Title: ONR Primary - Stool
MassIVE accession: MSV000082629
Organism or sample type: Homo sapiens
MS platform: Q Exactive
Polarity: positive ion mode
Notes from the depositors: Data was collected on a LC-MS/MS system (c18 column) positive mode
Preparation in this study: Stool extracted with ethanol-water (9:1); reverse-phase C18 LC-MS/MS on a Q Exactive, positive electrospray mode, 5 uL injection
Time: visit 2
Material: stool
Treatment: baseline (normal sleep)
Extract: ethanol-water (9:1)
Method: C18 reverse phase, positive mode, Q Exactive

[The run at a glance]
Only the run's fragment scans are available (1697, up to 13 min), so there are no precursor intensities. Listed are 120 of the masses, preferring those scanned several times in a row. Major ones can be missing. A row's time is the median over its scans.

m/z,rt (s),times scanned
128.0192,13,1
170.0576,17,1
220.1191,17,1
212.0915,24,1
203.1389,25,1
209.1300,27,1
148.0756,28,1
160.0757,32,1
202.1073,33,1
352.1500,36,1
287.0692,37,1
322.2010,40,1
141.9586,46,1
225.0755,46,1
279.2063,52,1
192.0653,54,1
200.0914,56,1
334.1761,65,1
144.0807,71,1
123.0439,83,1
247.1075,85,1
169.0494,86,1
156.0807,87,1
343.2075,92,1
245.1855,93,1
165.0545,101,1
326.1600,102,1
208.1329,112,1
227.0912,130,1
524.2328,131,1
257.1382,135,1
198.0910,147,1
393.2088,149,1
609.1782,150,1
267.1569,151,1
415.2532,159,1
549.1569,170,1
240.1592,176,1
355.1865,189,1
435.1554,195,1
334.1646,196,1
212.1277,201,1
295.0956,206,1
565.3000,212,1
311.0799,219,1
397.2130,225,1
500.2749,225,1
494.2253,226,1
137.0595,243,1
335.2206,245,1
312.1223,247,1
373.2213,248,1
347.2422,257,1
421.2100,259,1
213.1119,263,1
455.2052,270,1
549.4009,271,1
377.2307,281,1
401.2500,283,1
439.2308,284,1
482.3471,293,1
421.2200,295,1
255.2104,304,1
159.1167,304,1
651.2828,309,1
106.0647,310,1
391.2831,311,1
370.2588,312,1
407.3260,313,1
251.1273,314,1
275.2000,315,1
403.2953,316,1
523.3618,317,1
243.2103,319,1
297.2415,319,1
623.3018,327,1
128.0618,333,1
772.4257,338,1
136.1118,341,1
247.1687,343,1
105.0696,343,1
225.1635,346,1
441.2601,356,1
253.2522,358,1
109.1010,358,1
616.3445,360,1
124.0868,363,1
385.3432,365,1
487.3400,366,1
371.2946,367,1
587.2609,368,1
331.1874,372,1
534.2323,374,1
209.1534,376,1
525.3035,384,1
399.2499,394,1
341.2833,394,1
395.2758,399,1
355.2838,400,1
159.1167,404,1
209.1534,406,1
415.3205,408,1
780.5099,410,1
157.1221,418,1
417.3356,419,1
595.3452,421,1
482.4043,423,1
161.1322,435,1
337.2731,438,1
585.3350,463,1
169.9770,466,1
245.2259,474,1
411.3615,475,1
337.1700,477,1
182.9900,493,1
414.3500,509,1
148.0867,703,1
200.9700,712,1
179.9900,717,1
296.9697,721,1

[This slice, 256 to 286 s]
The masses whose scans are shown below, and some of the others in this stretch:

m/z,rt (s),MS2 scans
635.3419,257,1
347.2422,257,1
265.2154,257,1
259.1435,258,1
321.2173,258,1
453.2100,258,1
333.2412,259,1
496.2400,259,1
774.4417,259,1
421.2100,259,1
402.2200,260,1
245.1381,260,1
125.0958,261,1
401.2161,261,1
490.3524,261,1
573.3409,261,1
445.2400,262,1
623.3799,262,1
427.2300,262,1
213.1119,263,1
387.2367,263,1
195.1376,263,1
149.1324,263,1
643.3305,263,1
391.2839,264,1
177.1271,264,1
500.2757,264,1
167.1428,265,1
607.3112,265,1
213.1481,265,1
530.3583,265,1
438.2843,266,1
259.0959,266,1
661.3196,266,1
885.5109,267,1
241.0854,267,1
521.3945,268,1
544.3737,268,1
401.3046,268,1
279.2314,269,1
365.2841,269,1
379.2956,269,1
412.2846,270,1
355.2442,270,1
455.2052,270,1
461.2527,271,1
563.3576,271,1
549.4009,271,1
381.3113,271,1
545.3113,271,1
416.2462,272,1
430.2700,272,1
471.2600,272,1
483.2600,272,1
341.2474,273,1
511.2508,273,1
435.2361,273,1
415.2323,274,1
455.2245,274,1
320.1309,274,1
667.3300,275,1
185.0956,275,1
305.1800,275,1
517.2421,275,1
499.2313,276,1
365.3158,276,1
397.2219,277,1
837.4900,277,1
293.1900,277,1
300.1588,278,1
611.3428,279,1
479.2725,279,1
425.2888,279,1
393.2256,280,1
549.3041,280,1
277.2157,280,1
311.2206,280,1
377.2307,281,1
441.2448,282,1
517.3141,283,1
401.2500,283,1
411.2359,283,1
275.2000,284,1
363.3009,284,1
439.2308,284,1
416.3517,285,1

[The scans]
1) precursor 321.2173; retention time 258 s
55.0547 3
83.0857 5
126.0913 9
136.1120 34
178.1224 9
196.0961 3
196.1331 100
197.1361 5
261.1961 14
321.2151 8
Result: Tentative composition C18H29N2O3+. Confidence 0.81.
Annotated peaks: 83.0857 C6H11+; 126.0913 C7H12NO+ (C11H17NO2 lost); 136.1120 C9H14N+ (C9H15NO3 lost); 178.1224 C11H16NO+ (C7H13NO2 lost); 196.1331 C11H18NO2+ (C7H11NO lost); 261.1961 C16H25N2O+ (C2H4O2 lost); 321.2151 C18H29N2O3+ precursor

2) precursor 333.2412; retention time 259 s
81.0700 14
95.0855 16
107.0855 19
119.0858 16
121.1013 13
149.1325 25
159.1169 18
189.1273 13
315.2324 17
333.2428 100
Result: Likely formula C21H32O3 ([M+H]+, ion C21H33O3+). Confidence 0.84. Likely class: Steroids and steroid derivatives.
Annotated peaks: 81.0700 C6H9+; 95.0855 C7H11+; 107.0855 C8H11+; 119.0858 C9H11+; 121.1013 C9H13+; 149.1325 C11H17+ (C10H16O3 lost); 159.1169 C12H15+ (C9H18O3 lost); 189.1273 C13H17O+ (C8H16O2 lost); 315.2324 C21H31O2+ (H2O lost); 333.2428 C21H33O3+ precursor

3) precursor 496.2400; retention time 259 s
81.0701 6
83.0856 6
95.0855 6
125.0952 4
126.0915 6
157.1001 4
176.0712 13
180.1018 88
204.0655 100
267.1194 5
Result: Low-mass fragments fit 126.0915 C7H12NO+, 95.0855 C7H11+, 83.0856 C6H11+, 81.0701 C6H9+. Formula: undetermined. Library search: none.

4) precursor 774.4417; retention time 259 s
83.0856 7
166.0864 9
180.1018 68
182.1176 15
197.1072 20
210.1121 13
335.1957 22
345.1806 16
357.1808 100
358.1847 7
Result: Low-mass fragments fit 166.0864 C9H12NO2+, 83.0856 C6H11+. Formula: undetermined. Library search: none.

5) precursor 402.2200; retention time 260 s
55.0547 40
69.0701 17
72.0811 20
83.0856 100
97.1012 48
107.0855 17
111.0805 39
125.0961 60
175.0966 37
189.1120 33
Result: Low-mass fragments fit 125.0961 C8H13O+, 111.0805 C7H11O+, 107.0855 C8H11+, 97.1012 C7H13+, 83.0856 C6H11+, 72.0811 C4H10N+, 69.0701 C5H9+, 55.0547 C4H7+. Formula: undetermined. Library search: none.

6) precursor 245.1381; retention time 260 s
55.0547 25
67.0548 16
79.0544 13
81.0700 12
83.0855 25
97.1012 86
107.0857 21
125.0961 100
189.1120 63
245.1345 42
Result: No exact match. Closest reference: Diethyl 2-methyl-3-oxosuccinate, CCOC(=O)C(=O)C(C)C(=O)OCC ([M+H]+ 203.0914), shifted by +42.0470 (+C3H6). 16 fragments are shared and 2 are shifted. Ion C12H21O5+, neutral C12H20O5. The formula is firmer than the structure.
Annotated peaks: 55.0547 C4H7+ (C8H14O5 lost); 67.0548 C5H7+ (C7H14O5 lost); 79.0544 C6H7+ (C6H14O5 lost); 81.0700 C6H9+ (C6H12O5 lost); 83.0855 C6H11+ (C6H10O5 lost); 97.1012 C7H13+ (C5H8O5 lost); 107.0857 C8H11+ (C4H10O5 lost); 125.0961 C8H13O+ (C4H8O4 lost); 189.1120 C9H17O4+ (C3H4O lost)

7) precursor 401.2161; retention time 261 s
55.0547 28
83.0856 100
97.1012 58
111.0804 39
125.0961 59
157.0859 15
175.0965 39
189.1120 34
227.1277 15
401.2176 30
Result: Tentative composition C20H33O8+. Confidence 0.70.
Annotated peaks: 55.0547 C4H7+; 83.0856 C6H11+; 97.1012 C7H13+; 111.0804 C7H11O+; 125.0961 C8H13O+; 157.0859 C8H13O3+; 175.0965 C8H15O4+; 189.1120 C9H17O4+; 227.1277 C12H19O4+ (C8H14O4 lost); 401.2176 C20H33O8+ precursor

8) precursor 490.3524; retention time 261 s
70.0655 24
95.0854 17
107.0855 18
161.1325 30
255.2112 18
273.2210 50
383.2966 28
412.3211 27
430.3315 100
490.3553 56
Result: Ion formula C29H48NO5+; adduct and structure open. Confidence 1.00. Likely class: Steroids and steroid derivatives.
Annotated peaks: 70.0655 C4H8N+; 95.0854 C7H11+; 107.0855 C8H11+; 161.1325 C12H17+; 255.2112 C19H27+; 273.2210 C19H29O+; 412.3211 C27H42NO2+ (C2H6O3 lost); 430.3315 C27H44NO3+ (C2H4O2 lost); 490.3553 C29H48NO5+ precursor

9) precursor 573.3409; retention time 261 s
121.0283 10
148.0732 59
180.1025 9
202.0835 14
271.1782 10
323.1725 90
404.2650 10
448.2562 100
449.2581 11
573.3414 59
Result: Formula: undetermined. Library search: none.

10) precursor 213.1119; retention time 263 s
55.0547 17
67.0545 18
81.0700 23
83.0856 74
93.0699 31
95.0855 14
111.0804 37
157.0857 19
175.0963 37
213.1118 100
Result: Ion formula C11H17O4+; adduct and structure open. Confidence 0.99.
Annotated peaks: 55.0547 C4H7+ (C7H10O4 lost); 67.0545 C5H7+ (C6H10O4 lost); 81.0700 C6H9+ (C5H8O4 lost); 83.0856 C6H11+ (C5H6O4 lost); 93.0699 C7H9+ (C4H8O4 lost); 95.0855 C7H11+ (C4H6O4 lost); 111.0804 C7H11O+ (C4H6O3 lost); 157.0857 C8H13O3+ (C3H4O lost); 175.0963 C8H15O4+ (C3H2 lost); 213.1118 C11H17O4+ precursor

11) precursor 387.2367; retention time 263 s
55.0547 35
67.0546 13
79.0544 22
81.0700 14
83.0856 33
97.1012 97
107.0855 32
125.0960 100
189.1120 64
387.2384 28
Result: Ion formula C20H35O7+; adduct and structure open. Confidence 1.00.
Annotated peaks: 55.0547 C4H7+; 67.0546 C5H7+; 79.0544 C6H7+; 81.0700 C6H9+; 83.0856 C6H11+; 97.1012 C7H13+; 107.0855 C8H11+; 125.0960 C8H13O+; 189.1120 C9H17O4+ (C11H18O3 lost); 387.2384 C20H35O7+ precursor

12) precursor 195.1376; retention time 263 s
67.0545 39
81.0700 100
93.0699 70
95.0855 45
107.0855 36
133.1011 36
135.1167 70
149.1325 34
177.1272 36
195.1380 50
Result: Ion formula C12H19O2+; adduct and structure open. Confidence 1.00.
Annotated peaks: 67.0545 C5H7+ (C7H12O2 lost); 81.0700 C6H9+ (C6H10O2 lost); 93.0699 C7H9+ (C5H10O2 lost); 95.0855 C7H11+ (C5H8O2 lost); 107.0855 C8H11+ (C4H8O2 lost); 133.1011 C10H13+ (C2H6O2 lost); 135.1167 C10H15+ (C2H4O2 lost); 149.1325 C11H17+ (CH2O2 lost); 177.1272 C12H17O+ (H2O lost); 195.1380 C12H19O2+ precursor

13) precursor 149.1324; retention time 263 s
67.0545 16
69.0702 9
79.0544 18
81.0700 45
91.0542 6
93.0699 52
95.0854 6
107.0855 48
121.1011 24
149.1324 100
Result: Ion formula C11H17+; adduct and structure open. Confidence 1.00.
Annotated peaks: 67.0545 C5H7+ (C6H10 lost); 69.0702 C5H9+ (C6H8 lost); 79.0544 C6H7+ (C5H10 lost); 81.0700 C6H9+ (C5H8 lost); 91.0542 C7H7+ (C4H10 lost); 93.0699 C7H9+ (C4H8 lost); 95.0854 C7H11+ (C4H6 lost); 107.0855 C8H11+ (C3H6 lost); 121.1011 C9H13+ (C2H4 lost); 149.1324 C11H17+ precursor

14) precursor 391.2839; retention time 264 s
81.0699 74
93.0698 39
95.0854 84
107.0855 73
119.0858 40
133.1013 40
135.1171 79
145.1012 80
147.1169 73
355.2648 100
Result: Low-mass fragments fit 147.1169 C11H15+, 145.1012 C11H13+, 135.1171 C10H15+, 133.1013 C10H13+, 119.0858 C9H11+, 107.0855 C8H11+, 95.0854 C7H11+, 93.0698 C7H9+, 81.0699 C6H9+. Formula: undetermined. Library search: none.

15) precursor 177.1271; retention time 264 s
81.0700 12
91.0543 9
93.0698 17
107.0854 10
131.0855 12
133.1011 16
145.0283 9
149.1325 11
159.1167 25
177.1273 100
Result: Ion formula C12H17O+; adduct and structure open. Confidence 1.00.
Annotated peaks: 81.0700 C6H9+ (C6H8O lost); 91.0543 C7H7+ (C5H10O lost); 93.0698 C7H9+ (C5H8O lost); 107.0854 C8H11+ (C4H6O lost); 131.0855 C10H11+ (C2H6O lost); 133.1011 C10H13+ (C2H4O lost); 149.1325 C11H17+ (CO lost); 159.1167 C12H15+ (H2O lost); 177.1273 C12H17O+ precursor

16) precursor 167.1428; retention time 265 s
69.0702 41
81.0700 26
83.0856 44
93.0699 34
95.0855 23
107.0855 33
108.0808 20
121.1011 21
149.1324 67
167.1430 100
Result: Ion formula C11H19O+; adduct and structure open. Confidence 1.00.
Annotated peaks: 69.0702 C5H9+ (C6H10O lost); 81.0700 C6H9+ (C5H10O lost); 83.0856 C6H11+ (C5H8O lost); 93.0699 C7H9+ (C4H10O lost); 95.0855 C7H11+ (C4H8O lost); 107.0855 C8H11+ (C3H8O lost); 121.1011 C9H13+ (C2H6O lost); 149.1324 C11H17+ (H2O lost); 167.1430 C11H19O+ precursor

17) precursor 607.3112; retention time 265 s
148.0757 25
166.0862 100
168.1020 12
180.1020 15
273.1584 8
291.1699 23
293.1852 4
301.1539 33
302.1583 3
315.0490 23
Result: Ion formula C33H43N4O7+; adduct and structure open. Confidence 0.97.
Annotated peaks: 148.0757 C9H10NO+; 166.0862 C9H12NO2+; 168.1020 C9H14NO2+; 180.1020 C10H14NO2+; 291.1699 C16H23N2O3+; 301.1539 C17H21N2O3+; 315.0490 C16H11O7+

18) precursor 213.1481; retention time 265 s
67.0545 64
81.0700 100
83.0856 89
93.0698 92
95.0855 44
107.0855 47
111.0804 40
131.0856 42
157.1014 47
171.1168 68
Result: Ion formula C12H21O3+; adduct and structure open. Confidence 1.00.
Annotated peaks: 67.0545 C5H7+ (C7H14O3 lost); 81.0700 C6H9+ (C6H12O3 lost); 83.0856 C6H11+ (C6H10O3 lost); 93.0698 C7H9+ (C5H12O3 lost); 95.0855 C7H11+ (C5H10O3 lost); 107.0855 C8H11+ (C4H10O3 lost); 111.0804 C7H11O+ (C5H10O2 lost); 131.0856 C10H11+

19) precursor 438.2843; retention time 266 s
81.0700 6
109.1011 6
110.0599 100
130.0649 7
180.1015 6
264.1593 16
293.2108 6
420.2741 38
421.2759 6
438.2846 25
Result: Ion formula C24H40NO6+; adduct and structure open. Confidence 0.97.
Annotated peaks: 81.0700 C6H9+; 109.1011 C8H13+; 110.0599 C6H8NO+; 130.0649 C9H8N+; 180.1015 C10H14NO2+; 264.1593 C15H22NO3+ (C9H18O3 lost); 293.2108 C18H29O3+ (C6H11NO3 lost); 420.2741 C24H38NO5+ (H2O lost); 438.2846 C24H40NO6+ precursor

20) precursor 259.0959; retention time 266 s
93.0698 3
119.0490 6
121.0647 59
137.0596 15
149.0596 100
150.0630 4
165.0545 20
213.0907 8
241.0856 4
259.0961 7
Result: C15H14O4, seen as [M+H]+; assigned to O-Desmethylangolensin, CC(C(=O)c1ccc(O)cc1O)c1ccc(O)cc1. Confidence 0.97. Likely class: Stilbenes.
Chance of each structure for C15H14O4 [M+H]+: O-Desmethylangolensin, CC(C(=O)c1ccc(O)cc1O)c1ccc(O)cc1: 0.97; other: 0.03
Annotated peaks: 119.0490 C8H7O+ (C7H8O3 lost); 121.0647 C8H9O+ (piece *C(C)c1ccc(O)cc1); 137.0596 C8H9O2+ (C7H6O2 lost); 149.0596 C9H9O2+ (piece *C(=O)C(C)c1ccc(O)cc1); 165.0545 C9H9O3+ (piece *C(C)C(=O)c1ccc(O)cc1O); 213.0907 C14H13O2+ (CH2O2 lost); 259.0961 C15H15O4+ precursor

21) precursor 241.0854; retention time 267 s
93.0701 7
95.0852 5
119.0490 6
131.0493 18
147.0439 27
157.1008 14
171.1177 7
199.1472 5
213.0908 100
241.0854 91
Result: Appears at about the same time as scan 20, and the two masses fit one molecule, C15H14O4, as [M+H]+ there and [M+H-H2O]+ here. So this ion is probably C15H13O3+.
Annotated peaks: 93.0701 C7H9+ (C8H4O3 lost); 119.0490 C8H7O+ (C7H6O2 lost); 131.0493 C9H7O+ (C6H6O2 lost); 147.0439 C9H7O2+ (C6H6O lost); 157.1008 C12H13+ (C3O3 lost); 213.0908 C14H13O2+ (CO lost); 241.0854 C15H13O3+ precursor

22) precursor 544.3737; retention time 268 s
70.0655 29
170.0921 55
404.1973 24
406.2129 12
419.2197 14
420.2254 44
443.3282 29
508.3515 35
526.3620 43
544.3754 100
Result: Tentative composition C31H50N3O5+. Confidence 0.65.
Annotated peaks: 70.0655 C4H8N+; 170.0921 C7H12N3O2+; 443.3282 C27H43N2O3+ (C4H7NO2 lost); 508.3515 C31H46N3O3+ (2 H2O lost); 526.3620 C31H48N3O4+ (H2O lost); 544.3754 C31H50N3O5+ precursor

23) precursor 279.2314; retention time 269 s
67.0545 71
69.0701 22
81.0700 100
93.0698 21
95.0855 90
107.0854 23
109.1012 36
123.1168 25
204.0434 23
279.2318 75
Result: Ion formula C18H31O2+; adduct and structure open. Confidence 1.00. Likely class: Fatty Acyls.
Annotated peaks: 67.0545 C5H7+; 69.0701 C5H9+; 81.0700 C6H9+ (C12H22O2 lost); 93.0698 C7H9+ (C11H22O2 lost); 95.0855 C7H11+ (C11H20O2 lost); 107.0854 C8H11+ (C10H20O2 lost); 109.1012 C8H13+ (C10H18O2 lost); 123.1168 C9H15+ (C9H16O2 lost); 279.2318 C18H31O2+ precursor

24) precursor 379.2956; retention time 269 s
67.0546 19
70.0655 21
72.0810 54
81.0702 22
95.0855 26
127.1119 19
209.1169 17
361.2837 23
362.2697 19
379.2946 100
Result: Likely formula C22H38N2O3 ([M+H]+, ion C22H39N2O3+). Confidence 0.76.
Annotated peaks: 67.0546 C5H7+; 70.0655 C4H8N+; 72.0810 C4H10N+; 81.0702 C6H9+; 95.0855 C7H11+; 127.1119 C8H15O+; 209.1169 C12H17O3+ (C10H22N2 lost); 361.2837 C22H37N2O2+ (H2O lost); 362.2697 C22H36NO3+ (NH3 lost); 379.2946 C22H39N2O3+ precursor

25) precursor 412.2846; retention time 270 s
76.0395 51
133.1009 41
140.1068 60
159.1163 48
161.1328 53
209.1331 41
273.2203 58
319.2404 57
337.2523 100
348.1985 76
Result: Tentative composition C26H38NO3+. Confidence 0.87.
Annotated peaks: 76.0395 C2H6NO2+; 133.1009 C10H13+; 140.1068 C8H14NO+; 159.1163 C12H15+; 161.1328 C12H17+; 209.1331 C16H17+; 273.2203 C19H29O+ (C7H9NO2 lost); 337.2523 C24H33O+ (C2H5NO2 lost)

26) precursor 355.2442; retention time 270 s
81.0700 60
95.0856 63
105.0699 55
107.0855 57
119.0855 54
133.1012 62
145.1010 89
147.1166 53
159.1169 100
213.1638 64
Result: Low-mass fragments fit 159.1169 C12H15+, 147.1166 C11H15+, 145.1010 C11H13+, 133.1012 C10H13+, 119.0855 C9H11+, 107.0855 C8H11+, 105.0699 C8H9+, 95.0856 C7H11+, 81.0700 C6H9+. Formula: undetermined. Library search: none.

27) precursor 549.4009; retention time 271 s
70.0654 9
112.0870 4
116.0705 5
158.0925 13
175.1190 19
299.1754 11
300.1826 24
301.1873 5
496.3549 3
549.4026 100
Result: [M+H]+ of C30H52N4O5; probably Arg-UDCA, CC(CCC(=O)NC(CCCNC(=N)N)C(=O)O)C1CCC2C3C(O)CC4CC(O)CCC4(C)C3CCC12C or a near isomer. Confidence 0.88. Likely class: Steroids and steroid derivatives.
Annotated peaks: 70.0654 C4H8N+; 112.0870 C5H10N3+; 116.0705 C5H10NO2+; 158.0925 C6H12N3O2+; 175.1190 C6H15N4O2+; 299.1754 C18H23N2O2+; 300.1826 C18H24N2O2+•; 496.3549 C30H46N3O3+ (2 H2O + NH3 lost); 549.4026 C30H53N4O5+ precursor

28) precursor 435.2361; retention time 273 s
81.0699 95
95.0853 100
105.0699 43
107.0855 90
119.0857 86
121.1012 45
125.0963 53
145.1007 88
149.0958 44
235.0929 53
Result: Low-mass fragments fit 149.0958 C10H13O+, 145.1007 C11H13+, 125.0963 C8H13O+, 121.1012 C9H13+, 119.0857 C9H11+, 107.0855 C8H11+, 105.0699 C8H9+, 95.0853 C7H11+, 81.0699 C6H9+. Ranked ion formulas (unconfirmed): C24H35O7+ 0.28. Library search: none. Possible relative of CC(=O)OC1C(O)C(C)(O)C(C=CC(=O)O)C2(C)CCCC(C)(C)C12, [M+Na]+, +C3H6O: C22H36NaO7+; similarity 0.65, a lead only.

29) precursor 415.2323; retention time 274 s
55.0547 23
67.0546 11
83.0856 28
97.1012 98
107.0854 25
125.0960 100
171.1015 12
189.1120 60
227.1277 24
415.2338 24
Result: Ion formula C21H35O8+; adduct and structure open. Confidence 0.94.
Annotated peaks: 55.0547 C4H7+; 67.0546 C5H7+; 83.0856 C6H11+; 97.1012 C7H13+; 107.0854 C8H11+; 125.0960 C8H13O+; 171.1015 C9H15O3+; 189.1120 C9H17O4+; 227.1277 C12H19O4+ (C9H16O4 lost); 415.2338 C21H35O8+ precursor

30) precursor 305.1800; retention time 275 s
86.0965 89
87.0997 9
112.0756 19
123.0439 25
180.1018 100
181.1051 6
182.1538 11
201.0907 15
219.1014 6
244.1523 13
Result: Low-mass fragments fit 112.0756 C6H10NO+, 86.0965 C5H12N+. Formula: undetermined. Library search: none.

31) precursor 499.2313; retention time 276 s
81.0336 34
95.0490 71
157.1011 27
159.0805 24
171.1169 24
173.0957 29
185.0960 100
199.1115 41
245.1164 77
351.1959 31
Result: Likely formula C28H34O8 ([M+H]+, ion C28H35O8+). Confidence 0.73.
Annotated peaks: 81.0336 C5H5O+; 95.0490 C6H7O+; 157.1011 C12H13+; 159.0805 C11H11O+; 171.1169 C13H15+; 173.0957 C12H13O+; 185.0960 C13H13O+; 199.1115 C14H15O+; 245.1164 C15H17O3+; 351.1959 C23H27O3+ (C5H8O5 lost)

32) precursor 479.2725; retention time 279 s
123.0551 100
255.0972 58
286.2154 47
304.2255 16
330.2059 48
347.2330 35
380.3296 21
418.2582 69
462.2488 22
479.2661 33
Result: Tentative composition C25H39N2O7+. Confidence 0.71.
Annotated peaks: 123.0551 C6H7N2O+; 255.0972 C11H15N2O5+; 286.2154 C19H28NO+ (C6H11NO6 lost); 330.2059 C20H28NO3+ (C5H11NO4 lost); 347.2330 C20H31N2O3+ (C5H8O4 lost); 418.2582 C24H36NO5+ (CH3NO2 lost); 462.2488 C25H36NO7+ (NH3 lost)

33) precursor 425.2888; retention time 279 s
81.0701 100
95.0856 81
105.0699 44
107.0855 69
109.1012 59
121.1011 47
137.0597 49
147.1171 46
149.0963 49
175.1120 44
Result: Tentative composition C24H41O6+. Confidence 0.80.
Annotated peaks: 81.0701 C6H9+; 95.0856 C7H11+; 105.0699 C8H9+; 107.0855 C8H11+; 109.1012 C8H13+; 121.1011 C9H13+; 137.0597 C8H9O2+; 147.1171 C11H15+; 149.0963 C10H13O+; 175.1120 C12H15O+

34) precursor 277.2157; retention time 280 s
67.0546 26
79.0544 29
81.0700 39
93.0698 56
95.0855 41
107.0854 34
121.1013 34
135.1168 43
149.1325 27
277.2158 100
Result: Ion formula C18H29O2+; adduct and structure open. Confidence 1.00.
Annotated peaks: 67.0546 C5H7+; 79.0544 C6H7+ (C12H22O2 lost); 81.0700 C6H9+ (C12H20O2 lost); 93.0698 C7H9+ (C11H20O2 lost); 95.0855 C7H11+ (C11H18O2 lost); 107.0854 C8H11+ (C10H18O2 lost); 121.1013 C9H13+ (C9H16O2 lost); 135.1168 C10H15+ (C8H14O2 lost); 149.1325 C11H17+ (C7H12O2 lost); 277.2158 C18H29O2+ precursor

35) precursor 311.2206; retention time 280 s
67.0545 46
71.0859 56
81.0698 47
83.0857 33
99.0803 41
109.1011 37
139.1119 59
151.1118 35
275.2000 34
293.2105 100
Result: Ion formula C18H31O4+; adduct and structure open. Confidence 1.00.
Annotated peaks: 67.0545 C5H7+; 71.0859 C5H11+; 81.0698 C6H9+; 83.0857 C6H11+; 99.0803 C6H11O+; 109.1011 C8H13+; 139.1119 C9H15O+ (C9H16O3 lost); 151.1118 C10H15O+ (C8H16O3 lost); 275.2000 C18H27O2+ (2 H2O lost); 293.2105 C18H29O3+ (H2O lost)

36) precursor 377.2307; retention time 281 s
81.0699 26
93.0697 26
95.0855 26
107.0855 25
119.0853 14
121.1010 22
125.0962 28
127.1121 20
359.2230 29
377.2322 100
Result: Tentative composition C22H33O5+. This ion alone may not settle the call. Confidence 0.72.
Annotated peaks: 81.0699 C6H9+; 93.0697 C7H9+; 95.0855 C7H11+; 107.0855 C8H11+; 119.0853 C9H11+; 121.1010 C9H13+; 125.0962 C8H13O+; 127.1121 C8H15O+; 359.2230 C22H31O4+ (H2O lost); 377.2322 C22H33O5+ precursor

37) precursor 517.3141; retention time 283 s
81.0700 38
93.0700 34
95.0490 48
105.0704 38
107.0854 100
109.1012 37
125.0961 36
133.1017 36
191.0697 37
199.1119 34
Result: Low-mass fragments fit 133.1017 C10H13+, 125.0961 C8H13O+, 109.1012 C8H13+, 107.0854 C8H11+, 105.0704 C8H9+, 95.0490 C6H7O+, 93.0700 C7H9+, 81.0700 C6H9+. Ranked ion formulas (unconfirmed): C29H42N4NaO3+ 0.09. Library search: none.

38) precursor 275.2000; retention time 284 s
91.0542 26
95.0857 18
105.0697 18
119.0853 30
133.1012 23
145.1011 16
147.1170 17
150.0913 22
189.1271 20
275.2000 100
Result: Ion formula C18H27O2+; adduct and structure open. Confidence 1.00. Likely class: Fatty Acyls.
Annotated peaks: 91.0542 C7H7+ (C11H20O2 lost); 95.0857 C7H11+ (C11H16O2 lost); 105.0697 C8H9+ (C10H18O2 lost); 119.0853 C9H11+ (C9H16O2 lost); 133.1012 C10H13+ (C8H14O2 lost); 145.1011 C11H13+ (C7H14O2 lost); 147.1170 C11H15+ (C7H12O2 lost); 189.1271 C13H17O+ (C5H10O lost); 275.2000 C18H27O2+ precursor

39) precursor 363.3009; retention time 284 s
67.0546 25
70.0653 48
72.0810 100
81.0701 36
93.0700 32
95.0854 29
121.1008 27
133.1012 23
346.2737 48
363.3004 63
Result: Tentative composition C22H39N2O2+. Confidence 0.76.
Annotated peaks: 67.0546 C5H7+; 70.0653 C4H8N+; 72.0810 C4H10N+; 81.0701 C6H9+; 93.0700 C7H9+; 95.0854 C7H11+; 121.1008 C9H13+; 133.1012 C10H13+; 346.2737 C22H36NO2+ (NH3 lost); 363.3004 C22H39N2O2+ precursor

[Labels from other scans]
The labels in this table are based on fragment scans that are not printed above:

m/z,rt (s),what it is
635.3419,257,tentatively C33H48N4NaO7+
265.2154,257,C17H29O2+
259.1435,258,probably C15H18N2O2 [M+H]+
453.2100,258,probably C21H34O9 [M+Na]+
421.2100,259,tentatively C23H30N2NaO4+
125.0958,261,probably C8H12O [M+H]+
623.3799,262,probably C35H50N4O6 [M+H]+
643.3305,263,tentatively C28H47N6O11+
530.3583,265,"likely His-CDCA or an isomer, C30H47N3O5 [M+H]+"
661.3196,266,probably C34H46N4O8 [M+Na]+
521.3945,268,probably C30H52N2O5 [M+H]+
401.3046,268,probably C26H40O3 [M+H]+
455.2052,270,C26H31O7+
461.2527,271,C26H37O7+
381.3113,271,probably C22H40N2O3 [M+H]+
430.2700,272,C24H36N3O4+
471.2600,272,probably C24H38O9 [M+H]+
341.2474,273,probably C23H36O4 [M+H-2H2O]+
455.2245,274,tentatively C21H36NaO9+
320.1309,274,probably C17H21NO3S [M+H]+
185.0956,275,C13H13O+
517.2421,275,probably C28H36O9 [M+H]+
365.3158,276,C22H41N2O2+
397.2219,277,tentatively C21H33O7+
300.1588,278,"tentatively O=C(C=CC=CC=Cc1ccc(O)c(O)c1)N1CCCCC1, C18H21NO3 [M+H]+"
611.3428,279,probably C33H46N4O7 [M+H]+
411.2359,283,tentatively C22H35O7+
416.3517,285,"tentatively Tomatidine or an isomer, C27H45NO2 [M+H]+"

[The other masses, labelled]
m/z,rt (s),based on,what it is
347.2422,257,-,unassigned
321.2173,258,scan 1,tentatively C18H29N2O3+
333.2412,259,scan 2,probably C21H32O3 [M+H]+
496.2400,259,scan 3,unassigned
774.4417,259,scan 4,unassigned
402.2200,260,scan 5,unassigned
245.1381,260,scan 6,probably C12H20O5 [M+H]+
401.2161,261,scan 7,tentatively C20H33O8+
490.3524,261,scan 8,C29H48NO5+
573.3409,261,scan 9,unassigned
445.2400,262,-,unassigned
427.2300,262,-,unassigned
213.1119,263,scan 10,C11H17O4+
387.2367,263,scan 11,C20H35O7+
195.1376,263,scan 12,C12H19O2+
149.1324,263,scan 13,C11H17+
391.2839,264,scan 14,unassigned
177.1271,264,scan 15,C12H17O+
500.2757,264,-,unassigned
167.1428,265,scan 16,C11H19O+
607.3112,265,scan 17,C33H43N4O7+
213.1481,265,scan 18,C12H21O3+
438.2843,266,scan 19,C24H40NO6+
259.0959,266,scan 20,"O-Desmethylangolensin, C15H14O4 [M+H]+"
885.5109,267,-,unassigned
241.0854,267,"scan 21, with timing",probably [M+H-H2O]+ of the molecule that gives 259.0959 (O-Desmethylangolensin)
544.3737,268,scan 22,tentatively C31H50N3O5+
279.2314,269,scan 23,C18H31O2+
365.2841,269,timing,probably [M+H-2H2O]+ of the molecule that gives 401.3046 (C26H40O3)
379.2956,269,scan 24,probably C22H38N2O3 [M+H]+
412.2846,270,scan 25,tentatively C26H38NO3+
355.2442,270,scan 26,unassigned
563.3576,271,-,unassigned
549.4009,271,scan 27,"likely Arg-UDCA or an isomer, C30H52N4O5 [M+H]+"
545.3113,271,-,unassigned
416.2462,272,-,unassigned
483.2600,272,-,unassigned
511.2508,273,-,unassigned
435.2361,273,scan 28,unassigned
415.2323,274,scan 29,C21H35O8+
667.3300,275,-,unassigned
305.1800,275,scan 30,unassigned
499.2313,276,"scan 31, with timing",probably [M+H-H2O]+ of the molecule that gives 517.2421 (C28H36O9)
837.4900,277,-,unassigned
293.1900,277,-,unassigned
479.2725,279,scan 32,tentatively C25H39N2O7+
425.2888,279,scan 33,tentatively C24H41O6+
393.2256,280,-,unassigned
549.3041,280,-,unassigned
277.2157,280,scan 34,C18H29O2+
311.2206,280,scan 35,C18H31O4+
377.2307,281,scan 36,tentatively C22H33O5+
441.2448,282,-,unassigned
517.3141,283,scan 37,unassigned
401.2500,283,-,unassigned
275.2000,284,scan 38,C18H27O2+
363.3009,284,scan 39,tentatively C22H39N2O2+
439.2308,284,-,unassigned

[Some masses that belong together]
- At 266 s, 2 masses probably come from one molecule, O-Desmethylangolensin (C15H14O4): 259.0959 [M+H]+ and 241.0854 [M+H-H2O]+.
- At 268 s, 2 masses probably come from one molecule, C26H40O3: 401.3046 [M+H]+ and 365.2841 [M+H-2H2O]+.
- At 275 s, 2 masses probably come from one molecule, C28H36O9: 517.2421 [M+H]+ and 499.2313 [M+H-H2O]+.